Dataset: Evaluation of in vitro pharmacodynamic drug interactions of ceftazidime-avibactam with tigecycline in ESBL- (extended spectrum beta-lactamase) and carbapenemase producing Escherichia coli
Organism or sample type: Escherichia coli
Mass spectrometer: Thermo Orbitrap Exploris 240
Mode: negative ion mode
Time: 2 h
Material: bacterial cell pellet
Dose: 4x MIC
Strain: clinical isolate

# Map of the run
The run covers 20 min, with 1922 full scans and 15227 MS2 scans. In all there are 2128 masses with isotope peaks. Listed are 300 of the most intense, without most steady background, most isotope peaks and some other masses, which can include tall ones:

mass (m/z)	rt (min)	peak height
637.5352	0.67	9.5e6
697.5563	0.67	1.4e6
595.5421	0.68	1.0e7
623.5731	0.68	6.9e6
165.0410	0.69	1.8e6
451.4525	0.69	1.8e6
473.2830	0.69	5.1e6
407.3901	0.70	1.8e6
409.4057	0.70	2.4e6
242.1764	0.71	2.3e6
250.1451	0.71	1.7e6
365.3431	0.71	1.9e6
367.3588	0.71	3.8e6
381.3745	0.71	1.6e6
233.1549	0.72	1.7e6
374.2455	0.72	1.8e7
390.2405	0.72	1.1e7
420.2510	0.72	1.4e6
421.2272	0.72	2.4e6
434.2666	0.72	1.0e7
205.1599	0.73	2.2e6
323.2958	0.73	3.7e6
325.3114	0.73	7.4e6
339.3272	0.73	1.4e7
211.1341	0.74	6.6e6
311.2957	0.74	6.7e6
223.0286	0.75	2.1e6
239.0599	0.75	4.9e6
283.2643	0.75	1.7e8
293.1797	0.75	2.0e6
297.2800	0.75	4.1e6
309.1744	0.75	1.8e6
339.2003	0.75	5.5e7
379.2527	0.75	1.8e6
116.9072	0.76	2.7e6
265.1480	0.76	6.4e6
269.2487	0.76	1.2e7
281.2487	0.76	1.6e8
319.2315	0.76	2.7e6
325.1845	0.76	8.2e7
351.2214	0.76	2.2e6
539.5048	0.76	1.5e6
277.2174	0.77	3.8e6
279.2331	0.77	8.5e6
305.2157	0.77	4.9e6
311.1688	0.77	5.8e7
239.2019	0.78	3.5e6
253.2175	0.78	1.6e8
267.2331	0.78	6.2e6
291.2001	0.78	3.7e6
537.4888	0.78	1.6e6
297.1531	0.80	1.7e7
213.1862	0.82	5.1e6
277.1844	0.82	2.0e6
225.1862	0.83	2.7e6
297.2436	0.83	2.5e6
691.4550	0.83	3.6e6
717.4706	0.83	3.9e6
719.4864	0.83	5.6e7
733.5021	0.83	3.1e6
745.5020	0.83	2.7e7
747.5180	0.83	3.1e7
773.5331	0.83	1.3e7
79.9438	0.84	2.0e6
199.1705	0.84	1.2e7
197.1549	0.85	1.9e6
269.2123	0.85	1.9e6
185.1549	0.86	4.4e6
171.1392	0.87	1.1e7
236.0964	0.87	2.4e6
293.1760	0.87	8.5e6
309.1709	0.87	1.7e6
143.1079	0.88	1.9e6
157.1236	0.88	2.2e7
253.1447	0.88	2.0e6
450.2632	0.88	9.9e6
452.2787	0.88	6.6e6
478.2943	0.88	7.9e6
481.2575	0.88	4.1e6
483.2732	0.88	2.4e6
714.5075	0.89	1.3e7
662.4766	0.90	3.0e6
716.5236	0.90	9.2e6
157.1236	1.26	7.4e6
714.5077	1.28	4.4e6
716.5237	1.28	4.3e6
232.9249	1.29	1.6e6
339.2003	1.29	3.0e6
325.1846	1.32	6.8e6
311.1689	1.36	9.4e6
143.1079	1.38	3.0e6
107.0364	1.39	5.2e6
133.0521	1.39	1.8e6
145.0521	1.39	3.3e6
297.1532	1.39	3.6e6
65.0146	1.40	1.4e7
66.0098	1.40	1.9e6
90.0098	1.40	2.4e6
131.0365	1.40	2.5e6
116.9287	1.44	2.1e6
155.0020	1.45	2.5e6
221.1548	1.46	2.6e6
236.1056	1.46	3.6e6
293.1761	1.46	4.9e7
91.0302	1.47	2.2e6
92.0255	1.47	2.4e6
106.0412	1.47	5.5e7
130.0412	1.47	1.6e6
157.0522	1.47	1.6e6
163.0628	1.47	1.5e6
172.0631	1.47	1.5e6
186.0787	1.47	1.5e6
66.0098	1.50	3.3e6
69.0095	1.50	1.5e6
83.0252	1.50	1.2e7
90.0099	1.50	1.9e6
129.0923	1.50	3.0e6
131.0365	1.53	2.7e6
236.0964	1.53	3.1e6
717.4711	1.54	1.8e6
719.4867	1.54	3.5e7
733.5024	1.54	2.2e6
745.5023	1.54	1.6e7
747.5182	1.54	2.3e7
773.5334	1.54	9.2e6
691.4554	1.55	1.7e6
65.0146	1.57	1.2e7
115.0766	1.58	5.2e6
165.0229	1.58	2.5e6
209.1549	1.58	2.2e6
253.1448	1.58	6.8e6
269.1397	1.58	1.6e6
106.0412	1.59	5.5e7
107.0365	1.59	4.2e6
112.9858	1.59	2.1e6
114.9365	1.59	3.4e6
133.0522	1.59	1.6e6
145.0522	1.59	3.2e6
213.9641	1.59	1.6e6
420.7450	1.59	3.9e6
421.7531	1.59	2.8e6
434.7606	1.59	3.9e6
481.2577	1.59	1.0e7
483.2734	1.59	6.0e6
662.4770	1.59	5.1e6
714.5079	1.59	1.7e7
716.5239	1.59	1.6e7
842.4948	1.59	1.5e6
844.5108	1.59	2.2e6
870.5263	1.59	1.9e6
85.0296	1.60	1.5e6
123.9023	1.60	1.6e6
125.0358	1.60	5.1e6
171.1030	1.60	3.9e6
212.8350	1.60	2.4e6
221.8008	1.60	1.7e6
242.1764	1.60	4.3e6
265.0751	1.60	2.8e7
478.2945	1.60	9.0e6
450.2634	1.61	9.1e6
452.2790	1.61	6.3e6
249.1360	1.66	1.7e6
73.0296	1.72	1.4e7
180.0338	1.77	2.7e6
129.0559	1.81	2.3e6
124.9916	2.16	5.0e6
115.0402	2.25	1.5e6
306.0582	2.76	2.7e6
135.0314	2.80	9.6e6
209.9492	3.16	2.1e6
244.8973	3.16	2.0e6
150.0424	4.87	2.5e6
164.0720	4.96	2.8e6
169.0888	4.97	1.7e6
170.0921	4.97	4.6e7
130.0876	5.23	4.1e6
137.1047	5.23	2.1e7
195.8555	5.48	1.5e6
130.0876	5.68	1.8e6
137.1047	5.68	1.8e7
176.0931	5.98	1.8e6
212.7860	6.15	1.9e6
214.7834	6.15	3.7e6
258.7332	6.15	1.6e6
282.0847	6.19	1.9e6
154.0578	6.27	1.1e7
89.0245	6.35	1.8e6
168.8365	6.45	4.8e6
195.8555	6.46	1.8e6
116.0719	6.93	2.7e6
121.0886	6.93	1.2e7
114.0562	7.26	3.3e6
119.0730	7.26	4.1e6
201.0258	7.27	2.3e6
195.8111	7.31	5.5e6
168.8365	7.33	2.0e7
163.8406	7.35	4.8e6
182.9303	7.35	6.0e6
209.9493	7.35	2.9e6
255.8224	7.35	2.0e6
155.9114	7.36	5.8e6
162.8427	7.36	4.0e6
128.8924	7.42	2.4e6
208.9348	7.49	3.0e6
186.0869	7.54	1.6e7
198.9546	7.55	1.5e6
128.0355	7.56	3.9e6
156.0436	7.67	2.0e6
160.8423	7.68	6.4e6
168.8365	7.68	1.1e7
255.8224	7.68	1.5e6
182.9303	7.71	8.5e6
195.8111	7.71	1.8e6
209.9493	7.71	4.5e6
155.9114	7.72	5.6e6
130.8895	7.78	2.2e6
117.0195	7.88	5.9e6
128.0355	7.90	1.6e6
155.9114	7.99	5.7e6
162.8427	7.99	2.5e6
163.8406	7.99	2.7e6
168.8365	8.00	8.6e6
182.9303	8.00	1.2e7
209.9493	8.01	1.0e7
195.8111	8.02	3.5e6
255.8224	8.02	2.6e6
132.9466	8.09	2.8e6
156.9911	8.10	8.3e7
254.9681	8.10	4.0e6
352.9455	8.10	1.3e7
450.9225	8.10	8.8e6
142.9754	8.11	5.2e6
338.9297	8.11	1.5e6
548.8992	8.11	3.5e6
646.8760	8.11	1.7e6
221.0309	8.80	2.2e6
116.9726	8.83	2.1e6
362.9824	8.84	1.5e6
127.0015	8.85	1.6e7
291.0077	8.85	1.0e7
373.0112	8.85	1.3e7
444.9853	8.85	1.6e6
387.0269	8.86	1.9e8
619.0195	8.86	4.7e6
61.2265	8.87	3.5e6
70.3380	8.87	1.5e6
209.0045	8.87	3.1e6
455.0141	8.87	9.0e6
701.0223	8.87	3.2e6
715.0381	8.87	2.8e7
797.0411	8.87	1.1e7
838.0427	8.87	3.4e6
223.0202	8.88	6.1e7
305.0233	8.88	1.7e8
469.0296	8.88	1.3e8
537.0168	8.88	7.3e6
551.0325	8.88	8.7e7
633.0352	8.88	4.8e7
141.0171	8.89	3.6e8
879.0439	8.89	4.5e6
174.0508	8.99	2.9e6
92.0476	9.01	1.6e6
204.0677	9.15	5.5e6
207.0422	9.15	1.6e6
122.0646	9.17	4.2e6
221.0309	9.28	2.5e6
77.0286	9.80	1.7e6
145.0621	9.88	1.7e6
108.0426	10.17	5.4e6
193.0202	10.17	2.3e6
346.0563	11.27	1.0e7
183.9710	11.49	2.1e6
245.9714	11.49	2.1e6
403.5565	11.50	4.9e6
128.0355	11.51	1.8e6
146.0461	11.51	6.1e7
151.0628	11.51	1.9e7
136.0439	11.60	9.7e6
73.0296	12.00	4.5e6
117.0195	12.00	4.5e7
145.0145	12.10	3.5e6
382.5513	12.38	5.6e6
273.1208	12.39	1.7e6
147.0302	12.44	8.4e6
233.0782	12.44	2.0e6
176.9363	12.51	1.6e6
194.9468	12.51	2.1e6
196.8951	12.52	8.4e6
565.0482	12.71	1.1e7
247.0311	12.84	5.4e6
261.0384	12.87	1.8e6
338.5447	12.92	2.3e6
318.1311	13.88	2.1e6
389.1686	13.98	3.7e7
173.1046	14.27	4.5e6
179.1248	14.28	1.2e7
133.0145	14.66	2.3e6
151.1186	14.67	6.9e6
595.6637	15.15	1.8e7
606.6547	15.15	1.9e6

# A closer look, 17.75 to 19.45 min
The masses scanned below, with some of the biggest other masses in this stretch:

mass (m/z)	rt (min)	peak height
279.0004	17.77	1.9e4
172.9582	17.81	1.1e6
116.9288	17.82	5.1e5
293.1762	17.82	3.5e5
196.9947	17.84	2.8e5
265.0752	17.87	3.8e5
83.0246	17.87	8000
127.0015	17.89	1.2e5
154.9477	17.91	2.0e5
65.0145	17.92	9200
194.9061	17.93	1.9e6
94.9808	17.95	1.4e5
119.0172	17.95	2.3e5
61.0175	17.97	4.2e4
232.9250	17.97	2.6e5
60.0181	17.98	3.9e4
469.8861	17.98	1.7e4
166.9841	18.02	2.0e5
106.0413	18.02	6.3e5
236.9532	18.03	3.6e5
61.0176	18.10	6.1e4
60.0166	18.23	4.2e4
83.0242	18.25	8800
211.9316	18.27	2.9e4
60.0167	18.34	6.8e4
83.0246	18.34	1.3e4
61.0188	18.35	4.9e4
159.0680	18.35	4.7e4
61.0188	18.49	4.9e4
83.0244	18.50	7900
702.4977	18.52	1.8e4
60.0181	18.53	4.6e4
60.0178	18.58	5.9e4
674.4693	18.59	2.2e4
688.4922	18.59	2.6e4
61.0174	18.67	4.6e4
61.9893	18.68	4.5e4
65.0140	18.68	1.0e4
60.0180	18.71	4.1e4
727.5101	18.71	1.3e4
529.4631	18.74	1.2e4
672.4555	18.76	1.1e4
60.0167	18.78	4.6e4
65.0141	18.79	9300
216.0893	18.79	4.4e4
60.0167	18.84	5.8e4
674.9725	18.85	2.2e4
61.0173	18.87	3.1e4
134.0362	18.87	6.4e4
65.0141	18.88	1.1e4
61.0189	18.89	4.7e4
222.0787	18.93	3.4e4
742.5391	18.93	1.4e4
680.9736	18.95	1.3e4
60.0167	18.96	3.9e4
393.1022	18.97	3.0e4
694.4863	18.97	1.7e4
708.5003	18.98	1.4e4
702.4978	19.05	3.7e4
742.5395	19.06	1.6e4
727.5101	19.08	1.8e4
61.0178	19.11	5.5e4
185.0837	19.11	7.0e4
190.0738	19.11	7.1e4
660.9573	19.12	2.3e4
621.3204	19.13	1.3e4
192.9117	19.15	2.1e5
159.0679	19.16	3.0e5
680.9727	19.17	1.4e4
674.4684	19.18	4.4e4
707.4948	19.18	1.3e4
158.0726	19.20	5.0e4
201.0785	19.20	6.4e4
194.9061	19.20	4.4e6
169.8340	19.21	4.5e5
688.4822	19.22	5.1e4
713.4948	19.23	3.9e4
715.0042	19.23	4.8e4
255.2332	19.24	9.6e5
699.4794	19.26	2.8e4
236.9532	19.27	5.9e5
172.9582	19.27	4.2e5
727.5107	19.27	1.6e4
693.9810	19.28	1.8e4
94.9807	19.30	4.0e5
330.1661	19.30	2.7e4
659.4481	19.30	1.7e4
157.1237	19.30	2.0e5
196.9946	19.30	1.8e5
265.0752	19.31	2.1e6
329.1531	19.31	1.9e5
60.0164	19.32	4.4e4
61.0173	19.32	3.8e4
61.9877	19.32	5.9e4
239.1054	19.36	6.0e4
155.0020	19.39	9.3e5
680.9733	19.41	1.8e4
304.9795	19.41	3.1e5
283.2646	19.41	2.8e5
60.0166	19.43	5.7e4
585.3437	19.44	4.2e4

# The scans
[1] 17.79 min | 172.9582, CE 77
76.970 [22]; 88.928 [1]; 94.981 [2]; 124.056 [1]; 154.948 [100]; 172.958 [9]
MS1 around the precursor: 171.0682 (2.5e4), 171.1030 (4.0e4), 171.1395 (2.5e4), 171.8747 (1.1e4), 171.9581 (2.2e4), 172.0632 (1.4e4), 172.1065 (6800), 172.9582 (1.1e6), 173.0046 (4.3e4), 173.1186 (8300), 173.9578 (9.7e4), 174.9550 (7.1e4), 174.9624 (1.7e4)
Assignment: Losses from the precursor: H2O to 154.948. Ranked ion formulas (unconfirmed): C5H2ClN2OS- 0.53. If right, neutral C5H3ClN2OS, [M-H]-.

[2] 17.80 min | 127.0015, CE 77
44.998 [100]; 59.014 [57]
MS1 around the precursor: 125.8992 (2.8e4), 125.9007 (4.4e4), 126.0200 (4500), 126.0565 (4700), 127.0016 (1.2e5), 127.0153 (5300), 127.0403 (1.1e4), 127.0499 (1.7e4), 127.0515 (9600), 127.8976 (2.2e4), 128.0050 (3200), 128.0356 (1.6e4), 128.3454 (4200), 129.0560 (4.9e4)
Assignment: Probably not a sample metabolite as such: salt cluster ion, C3H4O4Na-. Estimated probability 0.97.

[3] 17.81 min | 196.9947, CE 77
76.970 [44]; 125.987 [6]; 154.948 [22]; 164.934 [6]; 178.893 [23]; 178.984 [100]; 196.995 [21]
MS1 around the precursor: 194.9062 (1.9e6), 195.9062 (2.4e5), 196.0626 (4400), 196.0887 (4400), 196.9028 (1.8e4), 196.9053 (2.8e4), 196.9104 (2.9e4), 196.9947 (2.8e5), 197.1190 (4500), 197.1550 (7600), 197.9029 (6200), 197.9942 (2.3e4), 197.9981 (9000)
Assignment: Likely inorganic or metal-containing ion. Estimated probability 0.80.

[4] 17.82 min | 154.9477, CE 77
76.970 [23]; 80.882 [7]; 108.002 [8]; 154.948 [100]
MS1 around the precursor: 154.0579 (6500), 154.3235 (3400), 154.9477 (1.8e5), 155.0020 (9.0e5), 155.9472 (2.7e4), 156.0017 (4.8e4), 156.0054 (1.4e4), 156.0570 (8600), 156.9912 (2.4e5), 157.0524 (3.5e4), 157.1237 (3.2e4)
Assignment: Composition C2H3O4S2-; not identified further. A better scan would help confirm this. Estimated probability 0.91. The spectrum may be mixed.
Annotated peaks: 154.948 C2H3O4S2- (precursor) | 76.970 CHO2S- (loss of CH2O2S)

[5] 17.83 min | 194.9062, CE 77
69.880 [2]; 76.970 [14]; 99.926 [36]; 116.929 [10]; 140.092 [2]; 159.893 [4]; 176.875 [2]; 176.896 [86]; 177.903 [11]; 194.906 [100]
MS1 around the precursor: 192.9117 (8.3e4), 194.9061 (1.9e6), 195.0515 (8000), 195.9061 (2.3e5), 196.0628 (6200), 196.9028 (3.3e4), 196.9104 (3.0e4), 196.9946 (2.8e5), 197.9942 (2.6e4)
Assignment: Likely inorganic or metal-containing ion. Estimated probability 0.80.

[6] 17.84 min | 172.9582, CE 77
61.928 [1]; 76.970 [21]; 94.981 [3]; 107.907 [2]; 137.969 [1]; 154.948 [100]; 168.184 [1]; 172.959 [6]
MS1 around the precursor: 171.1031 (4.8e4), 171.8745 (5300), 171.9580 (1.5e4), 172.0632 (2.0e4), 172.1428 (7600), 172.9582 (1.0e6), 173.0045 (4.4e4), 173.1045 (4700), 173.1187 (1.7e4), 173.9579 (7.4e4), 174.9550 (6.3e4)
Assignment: Likely inorganic or metal-containing ion. Estimated probability 0.80.

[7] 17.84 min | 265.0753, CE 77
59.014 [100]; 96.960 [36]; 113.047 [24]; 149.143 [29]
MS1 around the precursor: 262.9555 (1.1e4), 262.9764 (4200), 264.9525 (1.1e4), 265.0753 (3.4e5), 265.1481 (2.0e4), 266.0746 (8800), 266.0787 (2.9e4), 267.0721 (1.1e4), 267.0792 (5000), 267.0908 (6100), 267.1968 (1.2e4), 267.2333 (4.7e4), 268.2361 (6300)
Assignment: Best ion formula, uncertain: C10H17O6S-. Estimated probability 0.82.
Annotated peaks: 96.960 HO4S- | 59.014 C2H3O2-

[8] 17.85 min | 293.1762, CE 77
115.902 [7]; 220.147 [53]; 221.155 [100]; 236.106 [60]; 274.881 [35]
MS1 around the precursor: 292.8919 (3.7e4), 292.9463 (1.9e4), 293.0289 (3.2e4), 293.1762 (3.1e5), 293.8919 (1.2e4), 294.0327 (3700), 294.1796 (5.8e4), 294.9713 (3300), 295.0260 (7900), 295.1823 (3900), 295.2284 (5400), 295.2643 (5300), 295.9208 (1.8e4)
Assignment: Ranked ion formulas (unconfirmed): C17H25O4- 0.90.

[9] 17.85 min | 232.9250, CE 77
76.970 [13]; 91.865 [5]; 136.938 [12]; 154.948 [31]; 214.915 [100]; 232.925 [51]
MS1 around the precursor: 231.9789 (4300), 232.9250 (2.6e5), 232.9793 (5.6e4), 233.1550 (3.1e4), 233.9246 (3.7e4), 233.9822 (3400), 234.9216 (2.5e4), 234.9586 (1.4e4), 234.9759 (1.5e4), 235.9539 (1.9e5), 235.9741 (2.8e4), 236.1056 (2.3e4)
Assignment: Likely inorganic or metal-containing ion. Estimated probability 0.80.

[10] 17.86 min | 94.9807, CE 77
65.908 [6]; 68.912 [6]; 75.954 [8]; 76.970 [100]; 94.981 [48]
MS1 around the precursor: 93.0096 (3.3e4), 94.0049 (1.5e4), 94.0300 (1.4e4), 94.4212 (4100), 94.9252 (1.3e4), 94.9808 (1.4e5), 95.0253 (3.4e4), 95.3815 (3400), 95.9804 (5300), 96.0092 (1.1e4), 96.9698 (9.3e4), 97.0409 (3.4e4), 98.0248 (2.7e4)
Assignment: Likely formula CH4O3S ([M-H]-, ion CH3O3S-). A better scan would help confirm this. Estimated probability 0.78.
Possible structures for CH4O3S [M-H]- (probability): Methanesulfonic acid, CS(=O)(=O)O (0.29) | C=S(=O)(O)O (0.04) | hydroxymethanesulfinic acid, O=S(O)CO (0.03) | something else (0.64)
Annotated peaks: 94.981 CH3O3S- (precursor) | 76.970 CHO2S- (loss of H2O)

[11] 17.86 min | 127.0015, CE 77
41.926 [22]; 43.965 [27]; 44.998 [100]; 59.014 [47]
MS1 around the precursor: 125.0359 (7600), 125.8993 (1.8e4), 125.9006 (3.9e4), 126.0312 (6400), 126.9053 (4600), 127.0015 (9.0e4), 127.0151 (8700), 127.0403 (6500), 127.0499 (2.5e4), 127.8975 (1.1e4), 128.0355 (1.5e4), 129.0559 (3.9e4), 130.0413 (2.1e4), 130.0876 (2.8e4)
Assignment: Probably not a sample metabolite as such: salt cluster ion, C3H4O4Na-. Estimated probability 0.96.

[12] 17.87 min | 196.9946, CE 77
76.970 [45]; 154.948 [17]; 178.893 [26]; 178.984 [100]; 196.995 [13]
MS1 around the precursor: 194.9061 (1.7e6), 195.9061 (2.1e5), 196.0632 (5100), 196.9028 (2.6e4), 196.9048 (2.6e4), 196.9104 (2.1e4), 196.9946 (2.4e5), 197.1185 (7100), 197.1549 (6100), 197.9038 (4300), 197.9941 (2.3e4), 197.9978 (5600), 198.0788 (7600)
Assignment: Likely inorganic or metal-containing ion. Estimated probability 0.80.

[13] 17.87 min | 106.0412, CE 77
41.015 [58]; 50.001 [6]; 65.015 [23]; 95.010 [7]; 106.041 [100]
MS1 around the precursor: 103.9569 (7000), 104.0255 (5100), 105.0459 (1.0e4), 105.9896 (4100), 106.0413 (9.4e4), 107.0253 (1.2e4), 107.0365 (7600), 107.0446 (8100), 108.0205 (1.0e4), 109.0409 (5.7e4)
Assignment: Likely formula C5H5N3 ([M-H]-, ion C5H4N3-). Estimated probability 0.90.
Annotated peaks: 106.041 C5H4N3- (precursor) | 65.015 C3HN2- (loss of C2H3N)

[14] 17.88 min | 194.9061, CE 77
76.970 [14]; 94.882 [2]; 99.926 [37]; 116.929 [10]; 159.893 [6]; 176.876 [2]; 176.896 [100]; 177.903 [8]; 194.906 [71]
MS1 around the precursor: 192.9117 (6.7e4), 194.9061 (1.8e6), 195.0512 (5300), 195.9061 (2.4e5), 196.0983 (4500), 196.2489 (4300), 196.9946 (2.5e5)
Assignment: Likely inorganic or metal-containing ion. Estimated probability 0.80.

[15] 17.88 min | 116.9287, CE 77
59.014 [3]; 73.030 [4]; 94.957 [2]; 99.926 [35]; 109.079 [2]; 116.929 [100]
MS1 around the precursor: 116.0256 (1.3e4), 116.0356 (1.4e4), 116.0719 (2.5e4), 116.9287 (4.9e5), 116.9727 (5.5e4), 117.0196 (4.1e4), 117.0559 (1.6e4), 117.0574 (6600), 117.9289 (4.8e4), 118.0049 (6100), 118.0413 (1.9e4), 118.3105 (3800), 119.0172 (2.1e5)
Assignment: No annotation.

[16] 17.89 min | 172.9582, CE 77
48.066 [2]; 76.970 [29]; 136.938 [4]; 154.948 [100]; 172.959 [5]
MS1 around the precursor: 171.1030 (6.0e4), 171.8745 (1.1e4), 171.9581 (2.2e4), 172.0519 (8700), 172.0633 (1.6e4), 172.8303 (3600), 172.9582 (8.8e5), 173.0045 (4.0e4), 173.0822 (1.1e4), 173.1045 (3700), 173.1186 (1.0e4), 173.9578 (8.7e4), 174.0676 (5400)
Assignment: Best ion formula, uncertain: C2H5O5S2-. A better scan would help confirm this. Estimated probability 0.70.
Annotated peaks: 172.959 C2H5O5S2- (precursor) | 154.948 C2H3O4S2- (loss of H2O) | 136.938 C2HO3S2- (loss of 2 H2O) | 76.970 CHO2S- (loss of CH4O3S)

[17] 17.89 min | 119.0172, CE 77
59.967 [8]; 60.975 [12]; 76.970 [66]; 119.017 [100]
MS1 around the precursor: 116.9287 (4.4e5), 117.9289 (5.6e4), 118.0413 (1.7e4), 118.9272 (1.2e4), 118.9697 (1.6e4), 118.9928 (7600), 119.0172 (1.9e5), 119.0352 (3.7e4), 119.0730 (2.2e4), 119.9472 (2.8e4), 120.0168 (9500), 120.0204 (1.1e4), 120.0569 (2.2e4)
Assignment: Best ion formula, uncertain: C4H7O2S-. Estimated probability 0.51. Class: Sulfonyls.
Annotated peaks: 119.017 C4H7O2S- (precursor) | 76.970 CHO2S- (loss of C3H6) | 60.975 CHOS- (loss of C3H6O)

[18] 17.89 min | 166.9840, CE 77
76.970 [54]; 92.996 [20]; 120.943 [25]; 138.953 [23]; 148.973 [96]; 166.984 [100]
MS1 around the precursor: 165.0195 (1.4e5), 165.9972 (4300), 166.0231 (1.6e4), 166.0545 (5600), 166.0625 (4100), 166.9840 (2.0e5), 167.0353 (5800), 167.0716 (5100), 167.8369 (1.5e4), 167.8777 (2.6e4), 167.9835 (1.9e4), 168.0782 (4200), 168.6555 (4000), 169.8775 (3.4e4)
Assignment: Likely inorganic or metal-containing ion. Estimated probability 0.80.

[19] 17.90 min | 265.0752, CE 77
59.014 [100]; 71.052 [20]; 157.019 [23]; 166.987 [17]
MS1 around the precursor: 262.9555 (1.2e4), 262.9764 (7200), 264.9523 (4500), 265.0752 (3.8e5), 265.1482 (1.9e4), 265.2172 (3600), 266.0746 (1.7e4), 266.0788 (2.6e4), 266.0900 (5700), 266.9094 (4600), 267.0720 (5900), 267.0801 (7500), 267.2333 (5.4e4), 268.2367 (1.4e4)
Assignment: Likely formula C10H18O6S ([M-H]-, ion C10H17O6S-). A better scan would help confirm this. Estimated probability 0.73.
Annotated peaks: 59.014 C2H3O2-

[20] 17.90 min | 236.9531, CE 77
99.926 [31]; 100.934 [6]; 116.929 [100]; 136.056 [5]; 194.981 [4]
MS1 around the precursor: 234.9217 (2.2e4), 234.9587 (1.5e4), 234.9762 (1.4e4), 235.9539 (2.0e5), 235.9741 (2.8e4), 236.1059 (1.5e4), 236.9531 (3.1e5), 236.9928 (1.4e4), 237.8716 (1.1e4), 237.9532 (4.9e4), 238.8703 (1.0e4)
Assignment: Likely inorganic or metal-containing ion. A better scan would help confirm this. Estimated probability 0.78.

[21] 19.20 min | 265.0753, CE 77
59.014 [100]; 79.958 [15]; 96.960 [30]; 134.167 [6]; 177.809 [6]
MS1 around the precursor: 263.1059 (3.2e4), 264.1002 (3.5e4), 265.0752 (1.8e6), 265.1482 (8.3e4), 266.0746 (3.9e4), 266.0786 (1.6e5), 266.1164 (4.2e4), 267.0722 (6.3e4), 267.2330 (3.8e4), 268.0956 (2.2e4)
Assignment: Best ion formula, uncertain: C10H17O6S-. A better scan would help confirm this. Estimated probability 0.87.
Annotated peaks: 96.960 HO4S- | 59.014 C2H3O2-

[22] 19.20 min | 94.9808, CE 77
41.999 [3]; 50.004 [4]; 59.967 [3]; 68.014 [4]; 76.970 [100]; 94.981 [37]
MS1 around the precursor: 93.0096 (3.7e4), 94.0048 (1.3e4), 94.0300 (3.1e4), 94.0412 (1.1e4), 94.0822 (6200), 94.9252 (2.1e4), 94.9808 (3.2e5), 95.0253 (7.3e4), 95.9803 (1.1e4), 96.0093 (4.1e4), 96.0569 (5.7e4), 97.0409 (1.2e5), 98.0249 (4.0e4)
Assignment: Composition CH3O3S-; not identified further. A better scan would help confirm this. Estimated probability 0.96.
Possible structures for CH4O3S [M-H]- (probability): Methanesulfonic acid, CS(=O)(=O)O (0.22) | C=S(=O)(O)O (0.05) | something else (0.73)
Annotated peaks: 94.981 CH3O3S- (precursor) | 76.970 CHO2S- (loss of H2O)

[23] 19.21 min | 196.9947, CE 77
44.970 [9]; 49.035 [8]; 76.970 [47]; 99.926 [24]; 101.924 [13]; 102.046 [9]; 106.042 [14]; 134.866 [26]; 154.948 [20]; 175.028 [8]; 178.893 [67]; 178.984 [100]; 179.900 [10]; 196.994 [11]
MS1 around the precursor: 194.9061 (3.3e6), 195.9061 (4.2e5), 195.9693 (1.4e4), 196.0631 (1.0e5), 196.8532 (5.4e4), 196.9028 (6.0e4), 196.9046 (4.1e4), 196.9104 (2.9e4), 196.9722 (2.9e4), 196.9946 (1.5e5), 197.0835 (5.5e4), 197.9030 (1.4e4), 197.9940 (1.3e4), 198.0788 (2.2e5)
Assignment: Likely inorganic or metal-containing ion. Estimated probability 0.80. The spectrum may be mixed.

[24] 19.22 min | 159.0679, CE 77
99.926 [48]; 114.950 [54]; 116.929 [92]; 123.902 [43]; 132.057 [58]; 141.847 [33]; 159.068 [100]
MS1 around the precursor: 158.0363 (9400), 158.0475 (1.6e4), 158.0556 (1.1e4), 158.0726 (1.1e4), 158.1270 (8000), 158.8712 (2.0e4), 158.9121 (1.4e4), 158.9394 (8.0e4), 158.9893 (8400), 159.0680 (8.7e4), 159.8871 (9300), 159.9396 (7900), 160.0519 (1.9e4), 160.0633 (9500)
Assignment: Best ion formula, uncertain: C8H7N4-. A better scan would help confirm this. Some main peaks are unassigned, so the spectrum may be mixed. The spectrum may be mixed.

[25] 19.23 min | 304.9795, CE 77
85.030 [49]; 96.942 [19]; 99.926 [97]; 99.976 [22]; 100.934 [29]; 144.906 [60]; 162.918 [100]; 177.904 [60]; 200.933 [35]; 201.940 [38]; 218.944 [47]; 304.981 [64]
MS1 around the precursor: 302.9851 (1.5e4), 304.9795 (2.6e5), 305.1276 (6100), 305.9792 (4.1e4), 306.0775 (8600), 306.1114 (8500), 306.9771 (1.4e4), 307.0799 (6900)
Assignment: Likely inorganic or metal-containing ion. Estimated probability 0.80.

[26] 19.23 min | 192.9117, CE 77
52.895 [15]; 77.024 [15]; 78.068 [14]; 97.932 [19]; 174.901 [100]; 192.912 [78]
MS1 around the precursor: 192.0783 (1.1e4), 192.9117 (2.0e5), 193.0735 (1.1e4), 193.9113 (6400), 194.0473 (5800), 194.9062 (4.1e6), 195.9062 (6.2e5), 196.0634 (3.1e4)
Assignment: Likely inorganic or metal-containing ion. Estimated probability 0.65.

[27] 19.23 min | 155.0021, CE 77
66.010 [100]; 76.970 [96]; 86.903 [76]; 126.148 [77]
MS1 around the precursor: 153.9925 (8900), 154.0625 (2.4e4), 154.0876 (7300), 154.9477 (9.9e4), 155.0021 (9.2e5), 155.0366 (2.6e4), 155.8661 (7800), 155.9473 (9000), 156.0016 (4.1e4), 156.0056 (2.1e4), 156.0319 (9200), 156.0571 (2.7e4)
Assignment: Best ion formula, uncertain: C3H7O5S-. A better scan would help confirm this.

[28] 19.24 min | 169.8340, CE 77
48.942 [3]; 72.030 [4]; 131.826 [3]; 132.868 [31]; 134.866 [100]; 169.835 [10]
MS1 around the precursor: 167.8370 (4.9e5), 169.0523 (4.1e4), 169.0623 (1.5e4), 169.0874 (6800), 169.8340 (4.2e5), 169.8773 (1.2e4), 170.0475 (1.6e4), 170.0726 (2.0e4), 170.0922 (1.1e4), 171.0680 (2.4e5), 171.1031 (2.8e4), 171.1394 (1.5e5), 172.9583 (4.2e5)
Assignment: Likely inorganic or metal-containing ion. A better scan would help confirm this. Estimated probability 0.78.

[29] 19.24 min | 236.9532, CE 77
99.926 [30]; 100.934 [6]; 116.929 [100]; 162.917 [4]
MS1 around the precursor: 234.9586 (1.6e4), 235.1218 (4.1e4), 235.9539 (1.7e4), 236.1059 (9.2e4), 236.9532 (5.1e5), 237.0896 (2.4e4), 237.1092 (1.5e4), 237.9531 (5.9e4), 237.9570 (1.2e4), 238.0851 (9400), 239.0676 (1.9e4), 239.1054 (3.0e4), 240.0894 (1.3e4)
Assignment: Likely inorganic or metal-containing ion. A better scan would help confirm this. Estimated probability 0.78.

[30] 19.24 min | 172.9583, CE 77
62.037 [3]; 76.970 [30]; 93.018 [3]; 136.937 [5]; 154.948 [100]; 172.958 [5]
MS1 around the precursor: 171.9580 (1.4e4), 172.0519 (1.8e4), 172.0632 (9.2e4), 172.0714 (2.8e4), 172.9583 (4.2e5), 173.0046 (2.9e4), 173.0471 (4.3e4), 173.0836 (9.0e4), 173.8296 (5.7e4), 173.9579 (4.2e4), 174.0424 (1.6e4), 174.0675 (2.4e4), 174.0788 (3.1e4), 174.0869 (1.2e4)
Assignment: Best ion formula, uncertain: C2H5O5S2-. A better scan would help confirm this. Estimated probability 0.84.
Annotated peaks: 172.958 C2H5O5S2- (precursor) | 154.948 C2H3O4S2- (loss of H2O) | 136.937 C2HO3S2- (loss of 2 H2O) | 76.970 CHO2S- (loss of CH4O3S)

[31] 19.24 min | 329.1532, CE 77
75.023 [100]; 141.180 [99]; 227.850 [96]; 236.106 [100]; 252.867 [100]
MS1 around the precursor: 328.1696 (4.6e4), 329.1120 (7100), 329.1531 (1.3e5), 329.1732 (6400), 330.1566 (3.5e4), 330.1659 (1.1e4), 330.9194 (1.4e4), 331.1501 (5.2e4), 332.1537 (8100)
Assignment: Best ion formula, uncertain: C17H26ClO4-. A better scan would help confirm this. Some main peaks are unassigned, so the spectrum may be mixed.

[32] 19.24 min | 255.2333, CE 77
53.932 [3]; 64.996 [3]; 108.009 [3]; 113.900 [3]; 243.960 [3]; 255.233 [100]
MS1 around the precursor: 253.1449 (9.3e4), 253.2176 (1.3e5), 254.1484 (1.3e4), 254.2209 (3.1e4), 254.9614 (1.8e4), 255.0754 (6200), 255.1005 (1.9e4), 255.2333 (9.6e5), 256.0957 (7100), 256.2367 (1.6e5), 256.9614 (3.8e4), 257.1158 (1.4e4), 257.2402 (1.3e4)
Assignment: Composition C16H31O2-; not identified further.

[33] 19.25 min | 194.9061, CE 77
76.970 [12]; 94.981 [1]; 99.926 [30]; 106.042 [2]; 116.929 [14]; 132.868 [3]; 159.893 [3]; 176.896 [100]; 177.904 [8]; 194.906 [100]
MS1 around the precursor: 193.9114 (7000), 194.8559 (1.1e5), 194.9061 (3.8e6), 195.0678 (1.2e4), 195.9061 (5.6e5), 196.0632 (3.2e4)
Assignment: Likely inorganic or metal-containing ion. Estimated probability 0.80.

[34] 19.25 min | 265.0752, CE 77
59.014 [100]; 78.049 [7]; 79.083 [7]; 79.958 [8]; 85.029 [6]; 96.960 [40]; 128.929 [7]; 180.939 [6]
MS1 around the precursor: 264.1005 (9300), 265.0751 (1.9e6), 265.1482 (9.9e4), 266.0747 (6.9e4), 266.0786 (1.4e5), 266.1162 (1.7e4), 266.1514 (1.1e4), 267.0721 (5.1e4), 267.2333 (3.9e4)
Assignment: Best ion formula, uncertain: C10H17O6S-. A better scan would help confirm this. Estimated probability 0.87.
Annotated peaks: 96.960 HO4S- | 85.029 C4H5O2- | 59.014 C2H3O2-

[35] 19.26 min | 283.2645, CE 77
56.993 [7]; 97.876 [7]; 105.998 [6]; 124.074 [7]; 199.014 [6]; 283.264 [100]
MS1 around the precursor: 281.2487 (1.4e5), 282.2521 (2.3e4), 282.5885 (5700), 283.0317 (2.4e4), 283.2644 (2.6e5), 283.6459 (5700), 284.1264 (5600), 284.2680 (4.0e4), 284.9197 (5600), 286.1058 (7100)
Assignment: Composition C18H35O2-; not identified further.

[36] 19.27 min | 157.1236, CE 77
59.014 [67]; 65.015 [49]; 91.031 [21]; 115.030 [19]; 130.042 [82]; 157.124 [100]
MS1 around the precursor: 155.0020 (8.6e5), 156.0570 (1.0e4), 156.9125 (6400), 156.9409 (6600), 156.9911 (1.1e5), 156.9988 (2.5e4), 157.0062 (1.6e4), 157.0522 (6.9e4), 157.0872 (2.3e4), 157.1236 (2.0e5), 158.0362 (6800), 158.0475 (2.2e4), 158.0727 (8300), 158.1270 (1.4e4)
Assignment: Likely formula C9H18O2 ([M-H]-, ion C9H17O2-). The spectrum may be mixed.

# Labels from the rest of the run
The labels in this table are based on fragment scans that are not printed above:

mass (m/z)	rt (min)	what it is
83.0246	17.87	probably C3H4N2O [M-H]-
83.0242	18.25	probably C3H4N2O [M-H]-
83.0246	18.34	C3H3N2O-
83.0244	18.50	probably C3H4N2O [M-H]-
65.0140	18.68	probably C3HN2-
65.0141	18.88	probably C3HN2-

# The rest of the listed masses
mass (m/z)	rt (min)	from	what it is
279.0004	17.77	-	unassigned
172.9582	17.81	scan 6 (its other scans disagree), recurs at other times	probably an inorganic or metal-containing ion (perhaps background, or a peak's tail)
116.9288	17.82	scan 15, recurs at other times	unassigned (perhaps background, or a peak's tail)
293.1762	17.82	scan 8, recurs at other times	unassigned (perhaps background, or a peak's tail)
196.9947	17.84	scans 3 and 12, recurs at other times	probably an inorganic or metal-containing ion (perhaps background, or a peak's tail)
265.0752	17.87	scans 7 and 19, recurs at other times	probably C10H18O6S [M-H]- (perhaps background, or a peak's tail)
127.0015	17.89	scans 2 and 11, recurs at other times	probably a salt cluster ion (perhaps background, or a peak's tail)
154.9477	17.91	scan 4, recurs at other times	probably C2H3O4S2- (the spectrum may be mixed) (perhaps background, or a peak's tail)
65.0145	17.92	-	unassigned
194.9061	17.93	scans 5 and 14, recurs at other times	probably an inorganic or metal-containing ion (perhaps background, or a peak's tail)
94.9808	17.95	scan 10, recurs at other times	probably CH4O3S [M-H]- (perhaps background, or a peak's tail)
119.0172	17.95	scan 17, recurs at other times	tentatively C4H7O2S- (perhaps background, or a peak's tail)
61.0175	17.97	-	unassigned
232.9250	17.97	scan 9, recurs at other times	probably an inorganic or metal-containing ion (perhaps background, or a peak's tail)
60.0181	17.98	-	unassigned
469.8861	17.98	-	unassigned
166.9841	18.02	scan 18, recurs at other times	probably an inorganic or metal-containing ion (perhaps background, or a peak's tail)
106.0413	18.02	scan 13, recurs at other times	probably C5H5N3 [M-H]- (perhaps background, or a peak's tail)
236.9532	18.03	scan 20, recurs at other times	probably an inorganic or metal-containing ion (perhaps background, or a peak's tail)
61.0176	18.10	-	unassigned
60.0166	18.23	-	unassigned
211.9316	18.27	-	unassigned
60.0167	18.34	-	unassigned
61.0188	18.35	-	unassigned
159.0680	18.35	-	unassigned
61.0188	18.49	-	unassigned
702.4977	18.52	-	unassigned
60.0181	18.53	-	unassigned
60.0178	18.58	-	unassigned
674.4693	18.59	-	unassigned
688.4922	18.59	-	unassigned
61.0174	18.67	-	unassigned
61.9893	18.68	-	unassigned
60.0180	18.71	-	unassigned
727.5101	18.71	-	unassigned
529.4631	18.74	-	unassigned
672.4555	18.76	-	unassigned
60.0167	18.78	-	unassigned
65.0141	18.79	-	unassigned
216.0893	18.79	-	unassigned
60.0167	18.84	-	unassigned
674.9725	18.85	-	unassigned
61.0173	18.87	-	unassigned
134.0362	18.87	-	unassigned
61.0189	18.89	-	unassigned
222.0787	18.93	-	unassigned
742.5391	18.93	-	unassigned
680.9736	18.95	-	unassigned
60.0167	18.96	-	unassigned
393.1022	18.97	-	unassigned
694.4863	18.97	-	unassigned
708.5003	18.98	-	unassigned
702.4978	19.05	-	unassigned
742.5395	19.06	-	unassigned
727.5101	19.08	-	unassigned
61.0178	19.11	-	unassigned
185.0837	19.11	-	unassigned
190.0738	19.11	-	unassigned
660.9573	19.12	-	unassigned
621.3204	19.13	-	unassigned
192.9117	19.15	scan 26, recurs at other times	probably an inorganic or metal-containing ion (perhaps background, or a peak's tail)
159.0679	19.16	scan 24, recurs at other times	tentatively C8H7N4- (the spectrum may be mixed) (perhaps background, or a peak's tail)
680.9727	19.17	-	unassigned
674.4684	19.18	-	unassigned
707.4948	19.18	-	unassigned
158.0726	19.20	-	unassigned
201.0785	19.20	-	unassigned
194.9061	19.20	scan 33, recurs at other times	probably an inorganic or metal-containing ion (perhaps background, or a peak's tail)
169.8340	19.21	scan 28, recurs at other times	probably an inorganic or metal-containing ion (perhaps background, or a peak's tail)
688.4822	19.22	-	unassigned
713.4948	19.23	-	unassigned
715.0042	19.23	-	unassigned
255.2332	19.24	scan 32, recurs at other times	probably C16H31O2- (perhaps background, or a peak's tail)
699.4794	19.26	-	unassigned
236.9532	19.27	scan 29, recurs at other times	probably an inorganic or metal-containing ion (perhaps background, or a peak's tail)
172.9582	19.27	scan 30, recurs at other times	tentatively C2H5O5S2- (perhaps background, or a peak's tail)
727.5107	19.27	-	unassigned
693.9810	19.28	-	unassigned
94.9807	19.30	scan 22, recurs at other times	probably CH3O3S- (perhaps background, or a peak's tail)
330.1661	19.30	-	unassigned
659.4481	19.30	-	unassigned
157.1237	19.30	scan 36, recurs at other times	probably C9H18O2 [M-H]- (the spectrum may be mixed) (perhaps background, or a peak's tail)
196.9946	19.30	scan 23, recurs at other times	probably an inorganic or metal-containing ion (perhaps background, or a peak's tail)
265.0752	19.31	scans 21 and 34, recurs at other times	tentatively C10H17O6S- (perhaps background, or a peak's tail)
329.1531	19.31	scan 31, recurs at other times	tentatively C17H26ClO4- (the spectrum may be mixed) (perhaps background, or a peak's tail)
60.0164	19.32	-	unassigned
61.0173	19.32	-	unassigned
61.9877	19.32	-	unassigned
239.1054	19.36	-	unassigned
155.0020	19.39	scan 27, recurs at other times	tentatively C3H7O5S- (perhaps background, or a peak's tail)
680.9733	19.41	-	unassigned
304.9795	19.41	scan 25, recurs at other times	probably an inorganic or metal-containing ion (perhaps background, or a peak's tail)
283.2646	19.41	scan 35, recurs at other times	probably C18H35O2- (perhaps background, or a peak's tail)
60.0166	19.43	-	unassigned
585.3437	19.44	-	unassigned